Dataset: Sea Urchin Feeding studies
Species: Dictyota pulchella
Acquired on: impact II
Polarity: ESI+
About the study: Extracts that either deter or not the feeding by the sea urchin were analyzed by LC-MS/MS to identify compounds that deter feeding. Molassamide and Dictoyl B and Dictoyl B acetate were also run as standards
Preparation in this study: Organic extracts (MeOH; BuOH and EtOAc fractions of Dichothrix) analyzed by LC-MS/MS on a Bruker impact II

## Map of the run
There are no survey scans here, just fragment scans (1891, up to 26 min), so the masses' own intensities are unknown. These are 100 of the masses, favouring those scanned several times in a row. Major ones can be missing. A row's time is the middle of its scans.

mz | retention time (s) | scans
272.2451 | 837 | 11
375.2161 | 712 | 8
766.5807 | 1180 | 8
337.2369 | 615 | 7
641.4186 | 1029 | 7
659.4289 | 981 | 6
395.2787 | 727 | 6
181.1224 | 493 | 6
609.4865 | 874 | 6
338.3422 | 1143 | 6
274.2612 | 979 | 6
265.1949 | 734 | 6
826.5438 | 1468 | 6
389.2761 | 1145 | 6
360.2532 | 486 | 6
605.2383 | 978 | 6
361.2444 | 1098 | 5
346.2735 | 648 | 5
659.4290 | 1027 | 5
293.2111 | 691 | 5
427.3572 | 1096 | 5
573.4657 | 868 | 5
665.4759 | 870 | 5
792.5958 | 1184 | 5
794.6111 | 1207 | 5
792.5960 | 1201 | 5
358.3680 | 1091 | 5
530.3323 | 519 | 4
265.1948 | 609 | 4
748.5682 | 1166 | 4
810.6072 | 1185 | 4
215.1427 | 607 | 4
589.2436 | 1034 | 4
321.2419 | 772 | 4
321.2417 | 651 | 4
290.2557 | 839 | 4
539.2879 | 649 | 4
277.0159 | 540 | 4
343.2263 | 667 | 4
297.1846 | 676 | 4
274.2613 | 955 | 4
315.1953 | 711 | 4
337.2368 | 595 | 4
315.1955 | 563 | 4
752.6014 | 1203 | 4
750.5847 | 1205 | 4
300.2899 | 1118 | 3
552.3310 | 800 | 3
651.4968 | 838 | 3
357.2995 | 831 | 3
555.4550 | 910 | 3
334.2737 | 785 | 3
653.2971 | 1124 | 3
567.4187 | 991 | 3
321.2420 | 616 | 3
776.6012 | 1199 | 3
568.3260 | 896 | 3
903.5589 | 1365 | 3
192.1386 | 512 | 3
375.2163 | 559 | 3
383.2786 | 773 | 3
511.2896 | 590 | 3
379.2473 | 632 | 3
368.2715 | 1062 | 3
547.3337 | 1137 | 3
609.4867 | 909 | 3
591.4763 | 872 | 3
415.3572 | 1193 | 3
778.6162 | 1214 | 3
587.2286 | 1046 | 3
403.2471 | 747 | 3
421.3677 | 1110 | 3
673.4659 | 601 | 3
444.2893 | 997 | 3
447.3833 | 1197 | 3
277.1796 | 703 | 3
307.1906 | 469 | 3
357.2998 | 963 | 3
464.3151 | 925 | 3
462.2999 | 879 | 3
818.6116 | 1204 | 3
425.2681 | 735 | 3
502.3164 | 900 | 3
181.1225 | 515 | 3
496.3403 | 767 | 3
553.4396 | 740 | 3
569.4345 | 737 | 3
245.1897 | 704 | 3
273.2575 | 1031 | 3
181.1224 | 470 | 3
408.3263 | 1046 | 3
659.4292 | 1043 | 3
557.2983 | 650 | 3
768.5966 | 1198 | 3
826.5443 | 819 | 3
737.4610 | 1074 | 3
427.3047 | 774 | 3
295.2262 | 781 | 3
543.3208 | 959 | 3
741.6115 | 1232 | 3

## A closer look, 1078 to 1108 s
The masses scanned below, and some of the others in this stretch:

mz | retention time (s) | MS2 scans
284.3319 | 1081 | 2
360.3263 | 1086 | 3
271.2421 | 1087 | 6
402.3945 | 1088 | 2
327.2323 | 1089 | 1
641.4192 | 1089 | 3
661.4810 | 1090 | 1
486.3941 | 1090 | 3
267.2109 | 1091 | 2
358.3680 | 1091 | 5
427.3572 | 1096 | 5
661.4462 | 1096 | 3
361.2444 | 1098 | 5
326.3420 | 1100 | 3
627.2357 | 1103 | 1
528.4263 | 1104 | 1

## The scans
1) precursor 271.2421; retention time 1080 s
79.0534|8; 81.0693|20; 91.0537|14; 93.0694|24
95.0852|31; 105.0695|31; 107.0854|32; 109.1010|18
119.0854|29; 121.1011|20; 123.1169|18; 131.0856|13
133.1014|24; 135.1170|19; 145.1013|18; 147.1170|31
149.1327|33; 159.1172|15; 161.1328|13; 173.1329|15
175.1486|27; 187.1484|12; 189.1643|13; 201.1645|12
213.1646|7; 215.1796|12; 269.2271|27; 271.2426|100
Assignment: The ion is C20H31+. Estimated probability 1.00.
Peak formulas, by exact mass:
- m/z 79.0534 C6H7+
- m/z 81.0693 C6H9+
- m/z 91.0537 C7H7+
- m/z 93.0694 C7H9+
- m/z 95.0852 C7H11+
- m/z 105.0695 C8H9+
- m/z 107.0854 C8H11+
- m/z 109.1010 C8H13+
- m/z 119.0854 C9H11+
- m/z 123.1169 C9H15+
- m/z 149.1327 C11H17+
- m/z 161.1328 C12H17+
- m/z 175.1486 C13H19+
- m/z 187.1484 C14H19+
- m/z 215.1796 C16H23+
- m/z 271.2426 precursor

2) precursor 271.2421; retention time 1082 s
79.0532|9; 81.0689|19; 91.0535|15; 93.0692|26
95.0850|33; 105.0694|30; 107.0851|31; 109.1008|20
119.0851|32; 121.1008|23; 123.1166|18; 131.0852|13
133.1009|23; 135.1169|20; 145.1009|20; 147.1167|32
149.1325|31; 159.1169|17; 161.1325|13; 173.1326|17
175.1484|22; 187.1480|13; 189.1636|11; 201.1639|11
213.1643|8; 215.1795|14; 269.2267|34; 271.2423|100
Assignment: The ion is C20H31+. Estimated probability 1.00.
Peak formulas, by exact mass:
- m/z 79.0532 C6H7+
- m/z 81.0689 C6H9+
- m/z 91.0535 C7H7+
- m/z 93.0692 C7H9+
- m/z 95.0850 C7H11+
- m/z 105.0694 C8H9+
- m/z 107.0851 C8H11+
- m/z 109.1008 C8H13+
- m/z 119.0851 C9H11+
- m/z 123.1166 C9H15+
- m/z 149.1325 C11H17+
- m/z 161.1325 C12H17+
- m/z 175.1484 C13H19+
- m/z 187.1480 C14H19+
- m/z 189.1636 C14H21+
- m/z 201.1639 C15H21+
- m/z 215.1795 C16H23+
- m/z 271.2423 precursor

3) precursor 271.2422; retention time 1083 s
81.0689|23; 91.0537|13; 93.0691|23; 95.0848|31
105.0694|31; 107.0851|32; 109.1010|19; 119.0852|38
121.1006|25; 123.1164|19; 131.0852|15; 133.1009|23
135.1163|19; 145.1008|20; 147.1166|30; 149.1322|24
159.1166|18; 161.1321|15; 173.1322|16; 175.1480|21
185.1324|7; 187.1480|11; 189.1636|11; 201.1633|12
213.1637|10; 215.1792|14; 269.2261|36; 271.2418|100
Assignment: The ion is C20H31+. Estimated probability 1.00.
Peak formulas, by exact mass:
- m/z 81.0689 C6H9+
- m/z 91.0537 C7H7+
- m/z 93.0691 C7H9+
- m/z 95.0848 C7H11+
- m/z 105.0694 C8H9+
- m/z 107.0851 C8H11+
- m/z 109.1010 C8H13+
- m/z 119.0852 C9H11+
- m/z 123.1164 C9H15+
- m/z 149.1322 C11H17+
- m/z 161.1321 C12H17+
- m/z 175.1480 C13H19+
- m/z 187.1480 C14H19+
- m/z 189.1636 C14H21+
- m/z 201.1633 C15H21+
- m/z 213.1637 C16H21+
- m/z 215.1792 C16H23+
- m/z 271.2418 precursor

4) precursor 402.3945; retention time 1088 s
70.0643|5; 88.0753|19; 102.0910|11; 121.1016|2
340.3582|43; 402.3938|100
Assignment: The ion is C24H52NO3+.

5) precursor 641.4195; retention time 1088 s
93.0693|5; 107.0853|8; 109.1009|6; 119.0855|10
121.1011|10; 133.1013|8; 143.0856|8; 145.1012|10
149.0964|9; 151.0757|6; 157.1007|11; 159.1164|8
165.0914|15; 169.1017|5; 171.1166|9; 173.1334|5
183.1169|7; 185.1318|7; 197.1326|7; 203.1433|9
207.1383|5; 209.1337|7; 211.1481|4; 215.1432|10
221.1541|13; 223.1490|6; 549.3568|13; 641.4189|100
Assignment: The ion is C42H57O5+. Estimated probability 0.95.
Candidates for C42H58O6 [M+H-H2O]+, with the chance of each:
- Fucoxanthin, CC(=O)OC1CC(C)(C)C(=C=CC(C)=CC=CC(C)=CC=CC=C(C)C=CC=C(C)C(=O)CC23OC2(C)CC(O)CC3(C)C)C(C)(O)C1 0.23
- other 0.77
Peak formulas, by exact mass:
- m/z 93.0693 C7H9+
- m/z 107.0853 C8H11+
- m/z 109.1009 C8H13+
- m/z 119.0855 C9H11+
- m/z 143.0856 C11H11+
- m/z 149.0964 C10H13O+
- m/z 151.0757 C9H11O2+
- m/z 165.0914 C10H13O2+
- m/z 203.1433 C14H19O+
- m/z 207.1383 C13H19O2+
- m/z 215.1432 C15H19O+
- m/z 549.3568 C35H49O5+
- m/z 641.4189 precursor

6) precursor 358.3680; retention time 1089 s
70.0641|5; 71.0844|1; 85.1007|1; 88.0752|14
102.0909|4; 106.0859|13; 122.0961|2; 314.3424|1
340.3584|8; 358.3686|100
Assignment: The ion is C22H48NO2+. Estimated probability 1.00.
Peak formulas, by exact mass:
- m/z 71.0844 C5H11+
- m/z 85.1007 C6H13+
- m/z 358.3686 precursor

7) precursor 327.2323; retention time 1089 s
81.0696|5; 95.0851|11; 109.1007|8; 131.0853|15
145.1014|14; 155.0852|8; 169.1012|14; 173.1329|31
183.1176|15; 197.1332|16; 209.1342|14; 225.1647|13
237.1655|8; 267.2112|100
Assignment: The ion is C22H31O2+. Estimated probability 1.00.
Peak formulas, by exact mass:
- m/z 81.0696 C6H9+
- m/z 95.0851 C7H11+
- m/z 109.1007 C8H13+
- m/z 155.0852 C12H11+
- m/z 267.2112 C20H27+

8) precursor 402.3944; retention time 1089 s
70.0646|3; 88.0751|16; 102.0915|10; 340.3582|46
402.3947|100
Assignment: The ion is C24H52NO3+.

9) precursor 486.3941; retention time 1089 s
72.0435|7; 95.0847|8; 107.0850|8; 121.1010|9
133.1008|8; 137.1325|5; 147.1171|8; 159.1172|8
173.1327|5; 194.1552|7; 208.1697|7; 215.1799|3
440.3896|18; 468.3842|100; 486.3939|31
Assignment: The ion is C31H52NO3+. Estimated probability 0.99.
Peak formulas, by exact mass:
- m/z 72.0435 C3H6NO+
- m/z 95.0847 C7H11+
- m/z 107.0850 C8H11+
- m/z 137.1325 C10H17+
- m/z 208.1697 C13H22NO+
- m/z 468.3842 C31H50NO2+
- m/z 486.3939 precursor

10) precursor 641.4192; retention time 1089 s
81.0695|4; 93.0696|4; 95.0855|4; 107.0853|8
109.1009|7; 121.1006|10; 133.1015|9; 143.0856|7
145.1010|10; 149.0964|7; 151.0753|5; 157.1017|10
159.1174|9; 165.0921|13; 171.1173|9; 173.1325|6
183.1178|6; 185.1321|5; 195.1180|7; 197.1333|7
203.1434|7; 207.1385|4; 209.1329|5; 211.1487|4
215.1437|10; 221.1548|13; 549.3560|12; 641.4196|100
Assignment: The ion is C42H57O5+. Estimated probability 0.95.
Candidates for C42H58O6 [M+H-H2O]+, with the chance of each:
- Fucoxanthin, CC(=O)OC1CC(C)(C)C(=C=CC(C)=CC=CC(C)=CC=CC=C(C)C=CC=C(C)C(=O)CC23OC2(C)CC(O)CC3(C)C)C(C)(O)C1 0.23
- other 0.77
Peak formulas, by exact mass:
- m/z 81.0695 C6H9+
- m/z 93.0696 C7H9+
- m/z 95.0855 C7H11+
- m/z 107.0853 C8H11+
- m/z 109.1009 C8H13+
- m/z 143.0856 C11H11+
- m/z 149.0964 C10H13O+
- m/z 151.0753 C9H11O2+
- m/z 203.1434 C14H19O+
- m/z 549.3560 C35H49O5+
- m/z 641.4196 precursor

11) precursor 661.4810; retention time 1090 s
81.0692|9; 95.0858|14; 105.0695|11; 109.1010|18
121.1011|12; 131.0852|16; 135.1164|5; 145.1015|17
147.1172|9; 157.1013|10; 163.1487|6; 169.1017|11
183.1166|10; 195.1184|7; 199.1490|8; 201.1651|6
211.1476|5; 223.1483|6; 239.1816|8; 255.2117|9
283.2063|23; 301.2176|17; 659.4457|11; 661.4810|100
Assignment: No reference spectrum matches. Formula: undetermined. Fragments with one fitting formula: 109.1010 C8H13+, 105.0695 C8H9+, 95.0858 C7H11+, 81.0692 C6H9+.

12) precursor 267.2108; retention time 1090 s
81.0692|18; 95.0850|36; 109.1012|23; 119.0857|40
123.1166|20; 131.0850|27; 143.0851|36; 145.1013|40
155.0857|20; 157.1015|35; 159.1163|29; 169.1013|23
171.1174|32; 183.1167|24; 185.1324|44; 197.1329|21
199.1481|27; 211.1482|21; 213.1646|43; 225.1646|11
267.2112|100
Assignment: The ion is C20H27+. Estimated probability 1.00.
Peak formulas, by exact mass:
- m/z 81.0692 C6H9+
- m/z 95.0850 C7H11+
- m/z 109.1012 C8H13+
- m/z 119.0857 C9H11+
- m/z 123.1166 C9H15+
- m/z 143.0851 C11H11+
- m/z 155.0857 C12H11+
- m/z 199.1481 C15H19+
- m/z 267.2112 precursor

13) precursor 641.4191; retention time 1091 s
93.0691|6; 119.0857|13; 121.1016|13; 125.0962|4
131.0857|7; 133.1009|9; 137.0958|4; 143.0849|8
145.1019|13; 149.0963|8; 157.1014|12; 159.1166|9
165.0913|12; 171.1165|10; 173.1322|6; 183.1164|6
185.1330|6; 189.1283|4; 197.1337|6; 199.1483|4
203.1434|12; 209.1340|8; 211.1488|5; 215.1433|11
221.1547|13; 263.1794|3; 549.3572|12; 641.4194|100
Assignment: The ion is C42H57O5+. Estimated probability 0.95.
Candidates for C42H58O6 [M+H-H2O]+, with the chance of each:
- Fucoxanthin, CC(=O)OC1CC(C)(C)C(=C=CC(C)=CC=CC(C)=CC=CC=C(C)C=CC=C(C)C(=O)CC23OC2(C)CC(O)CC3(C)C)C(C)(O)C1 0.23
- other 0.77
Peak formulas, by exact mass:
- m/z 93.0691 C7H9+
- m/z 119.0857 C9H11+
- m/z 125.0962 C8H13O+
- m/z 137.0958 C9H13O+
- m/z 143.0849 C11H11+
- m/z 149.0963 C10H13O+
- m/z 165.0913 C10H13O2+
- m/z 199.1483 C15H19+
- m/z 203.1434 C14H19O+
- m/z 215.1433 C15H19O+
- m/z 263.1794 C20H23+
- m/z 549.3572 C35H49O5+
- m/z 641.4194 precursor

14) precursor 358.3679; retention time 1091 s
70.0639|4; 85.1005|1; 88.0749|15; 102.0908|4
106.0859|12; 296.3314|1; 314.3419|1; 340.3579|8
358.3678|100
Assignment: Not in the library, but it fragments like Lauryldiethanolamine (CCCCCCCCCCCCN(CCO)CCO) offset by +84.0939 = +C6H12. (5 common, 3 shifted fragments) Formula C22H47NO2, [M+H]+. The formula is firmer than the structure.
Peak formulas, by exact mass:
- m/z 85.1005 C6H13+
- m/z 88.0749 C4H10NO+
- m/z 102.0908 C5H12NO+
- m/z 106.0859 C4H12NO2+
- m/z 296.3314 C20H42N+
- m/z 314.3419 C20H44NO+
- m/z 340.3579 C22H46NO+
- m/z 358.3678 precursor

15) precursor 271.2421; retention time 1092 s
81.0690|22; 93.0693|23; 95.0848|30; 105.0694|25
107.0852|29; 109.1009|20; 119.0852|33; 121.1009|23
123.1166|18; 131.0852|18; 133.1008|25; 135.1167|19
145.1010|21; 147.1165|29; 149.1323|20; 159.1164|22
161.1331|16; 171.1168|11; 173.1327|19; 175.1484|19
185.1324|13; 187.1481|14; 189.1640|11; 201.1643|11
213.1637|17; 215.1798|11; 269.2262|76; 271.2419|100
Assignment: The ion is C20H31+. Estimated probability 1.00.
Peak formulas, by exact mass:
- m/z 81.0690 C6H9+
- m/z 93.0693 C7H9+
- m/z 95.0848 C7H11+
- m/z 105.0694 C8H9+
- m/z 107.0852 C8H11+
- m/z 109.1009 C8H13+
- m/z 119.0852 C9H11+
- m/z 123.1166 C9H15+
- m/z 149.1323 C11H17+
- m/z 175.1484 C13H19+
- m/z 187.1481 C14H19+
- m/z 189.1640 C14H21+
- m/z 213.1637 C16H21+
- m/z 215.1798 C16H23+
- m/z 271.2419 precursor

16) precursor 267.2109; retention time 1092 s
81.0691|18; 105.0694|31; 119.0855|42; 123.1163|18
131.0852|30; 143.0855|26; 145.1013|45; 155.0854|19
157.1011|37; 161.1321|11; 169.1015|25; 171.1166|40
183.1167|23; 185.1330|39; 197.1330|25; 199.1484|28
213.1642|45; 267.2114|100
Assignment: The ion is C20H27+. Estimated probability 1.00.
Peak formulas, by exact mass:
- m/z 81.0691 C6H9+
- m/z 105.0694 C8H9+
- m/z 119.0855 C9H11+
- m/z 123.1163 C9H15+
- m/z 143.0855 C11H11+
- m/z 155.0854 C12H11+
- m/z 161.1321 C12H17+
- m/z 199.1484 C15H19+
- m/z 267.2114 precursor

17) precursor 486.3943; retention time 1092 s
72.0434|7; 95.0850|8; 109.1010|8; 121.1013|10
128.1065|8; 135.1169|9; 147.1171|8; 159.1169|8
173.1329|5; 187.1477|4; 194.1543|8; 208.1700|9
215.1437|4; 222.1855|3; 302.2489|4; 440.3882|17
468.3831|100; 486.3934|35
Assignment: The ion is C31H52NO3+. Estimated probability 0.99.
Peak formulas, by exact mass:
- m/z 72.0434 C3H6NO+
- m/z 95.0850 C7H11+
- m/z 109.1010 C8H13+
- m/z 128.1065 C7H14NO+
- m/z 187.1477 C14H19+
- m/z 194.1543 C12H20NO+
- m/z 208.1700 C13H22NO+
- m/z 440.3882 C30H50NO+
- m/z 468.3831 C31H50NO2+
- m/z 486.3934 precursor

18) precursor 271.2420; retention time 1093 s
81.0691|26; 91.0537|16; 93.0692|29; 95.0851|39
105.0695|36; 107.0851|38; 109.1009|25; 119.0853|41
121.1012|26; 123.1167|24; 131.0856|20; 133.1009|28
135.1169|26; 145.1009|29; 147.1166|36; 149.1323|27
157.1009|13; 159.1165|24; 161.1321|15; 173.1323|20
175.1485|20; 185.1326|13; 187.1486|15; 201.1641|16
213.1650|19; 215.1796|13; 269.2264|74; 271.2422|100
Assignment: The ion is C20H31+. Estimated probability 1.00.
Peak formulas, by exact mass:
- m/z 81.0691 C6H9+
- m/z 91.0537 C7H7+
- m/z 93.0692 C7H9+
- m/z 95.0851 C7H11+
- m/z 105.0695 C8H9+
- m/z 107.0851 C8H11+
- m/z 109.1009 C8H13+
- m/z 119.0853 C9H11+
- m/z 123.1167 C9H15+
- m/z 149.1323 C11H17+
- m/z 161.1321 C12H17+
- m/z 175.1485 C13H19+
- m/z 187.1486 C14H19+
- m/z 201.1641 C15H21+
- m/z 215.1796 C16H23+
- m/z 271.2422 precursor

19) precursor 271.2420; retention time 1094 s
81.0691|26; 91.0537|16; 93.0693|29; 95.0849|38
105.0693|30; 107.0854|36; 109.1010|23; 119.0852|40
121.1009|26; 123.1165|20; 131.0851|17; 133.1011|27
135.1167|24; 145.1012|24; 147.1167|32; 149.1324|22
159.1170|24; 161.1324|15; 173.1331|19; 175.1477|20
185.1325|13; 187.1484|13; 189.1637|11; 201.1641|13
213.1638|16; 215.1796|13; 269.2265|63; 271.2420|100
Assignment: The ion is C20H31+. Estimated probability 1.00.
Peak formulas, by exact mass:
- m/z 81.0691 C6H9+
- m/z 91.0537 C7H7+
- m/z 93.0693 C7H9+
- m/z 95.0849 C7H11+
- m/z 105.0693 C8H9+
- m/z 107.0854 C8H11+
- m/z 109.1010 C8H13+
- m/z 119.0852 C9H11+
- m/z 123.1165 C9H15+
- m/z 149.1324 C11H17+
- m/z 161.1324 C12H17+
- m/z 175.1477 C13H19+
- m/z 187.1484 C14H19+
- m/z 189.1637 C14H21+
- m/z 201.1641 C15H21+
- m/z 213.1638 C16H21+
- m/z 215.1796 C16H23+
- m/z 271.2420 precursor

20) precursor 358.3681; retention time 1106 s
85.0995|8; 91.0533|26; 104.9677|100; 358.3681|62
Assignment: Best ion formula, uncertain: C22H48NO2+. Some main peaks are unassigned, so the spectrum may be mixed.

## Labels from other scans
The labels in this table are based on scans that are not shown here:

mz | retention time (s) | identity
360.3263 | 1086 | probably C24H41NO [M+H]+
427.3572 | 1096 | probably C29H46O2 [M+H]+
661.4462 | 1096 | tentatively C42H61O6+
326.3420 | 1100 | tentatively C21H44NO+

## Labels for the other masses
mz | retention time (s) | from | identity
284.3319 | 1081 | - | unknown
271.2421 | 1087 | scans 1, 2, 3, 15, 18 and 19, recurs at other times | C20H31+ (perhaps background, or a peak's tail)
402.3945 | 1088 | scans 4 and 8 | probably C24H52NO3+
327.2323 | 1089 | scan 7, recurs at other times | C22H31O2+ (perhaps background, or a peak's tail)
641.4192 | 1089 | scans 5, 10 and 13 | C42H57O5+
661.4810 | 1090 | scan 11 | unknown
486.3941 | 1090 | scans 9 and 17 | C31H52NO3+
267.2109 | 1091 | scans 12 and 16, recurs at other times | C20H27+ (perhaps background, or a peak's tail)
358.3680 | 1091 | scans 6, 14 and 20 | probably C22H47NO2 [M+H]+
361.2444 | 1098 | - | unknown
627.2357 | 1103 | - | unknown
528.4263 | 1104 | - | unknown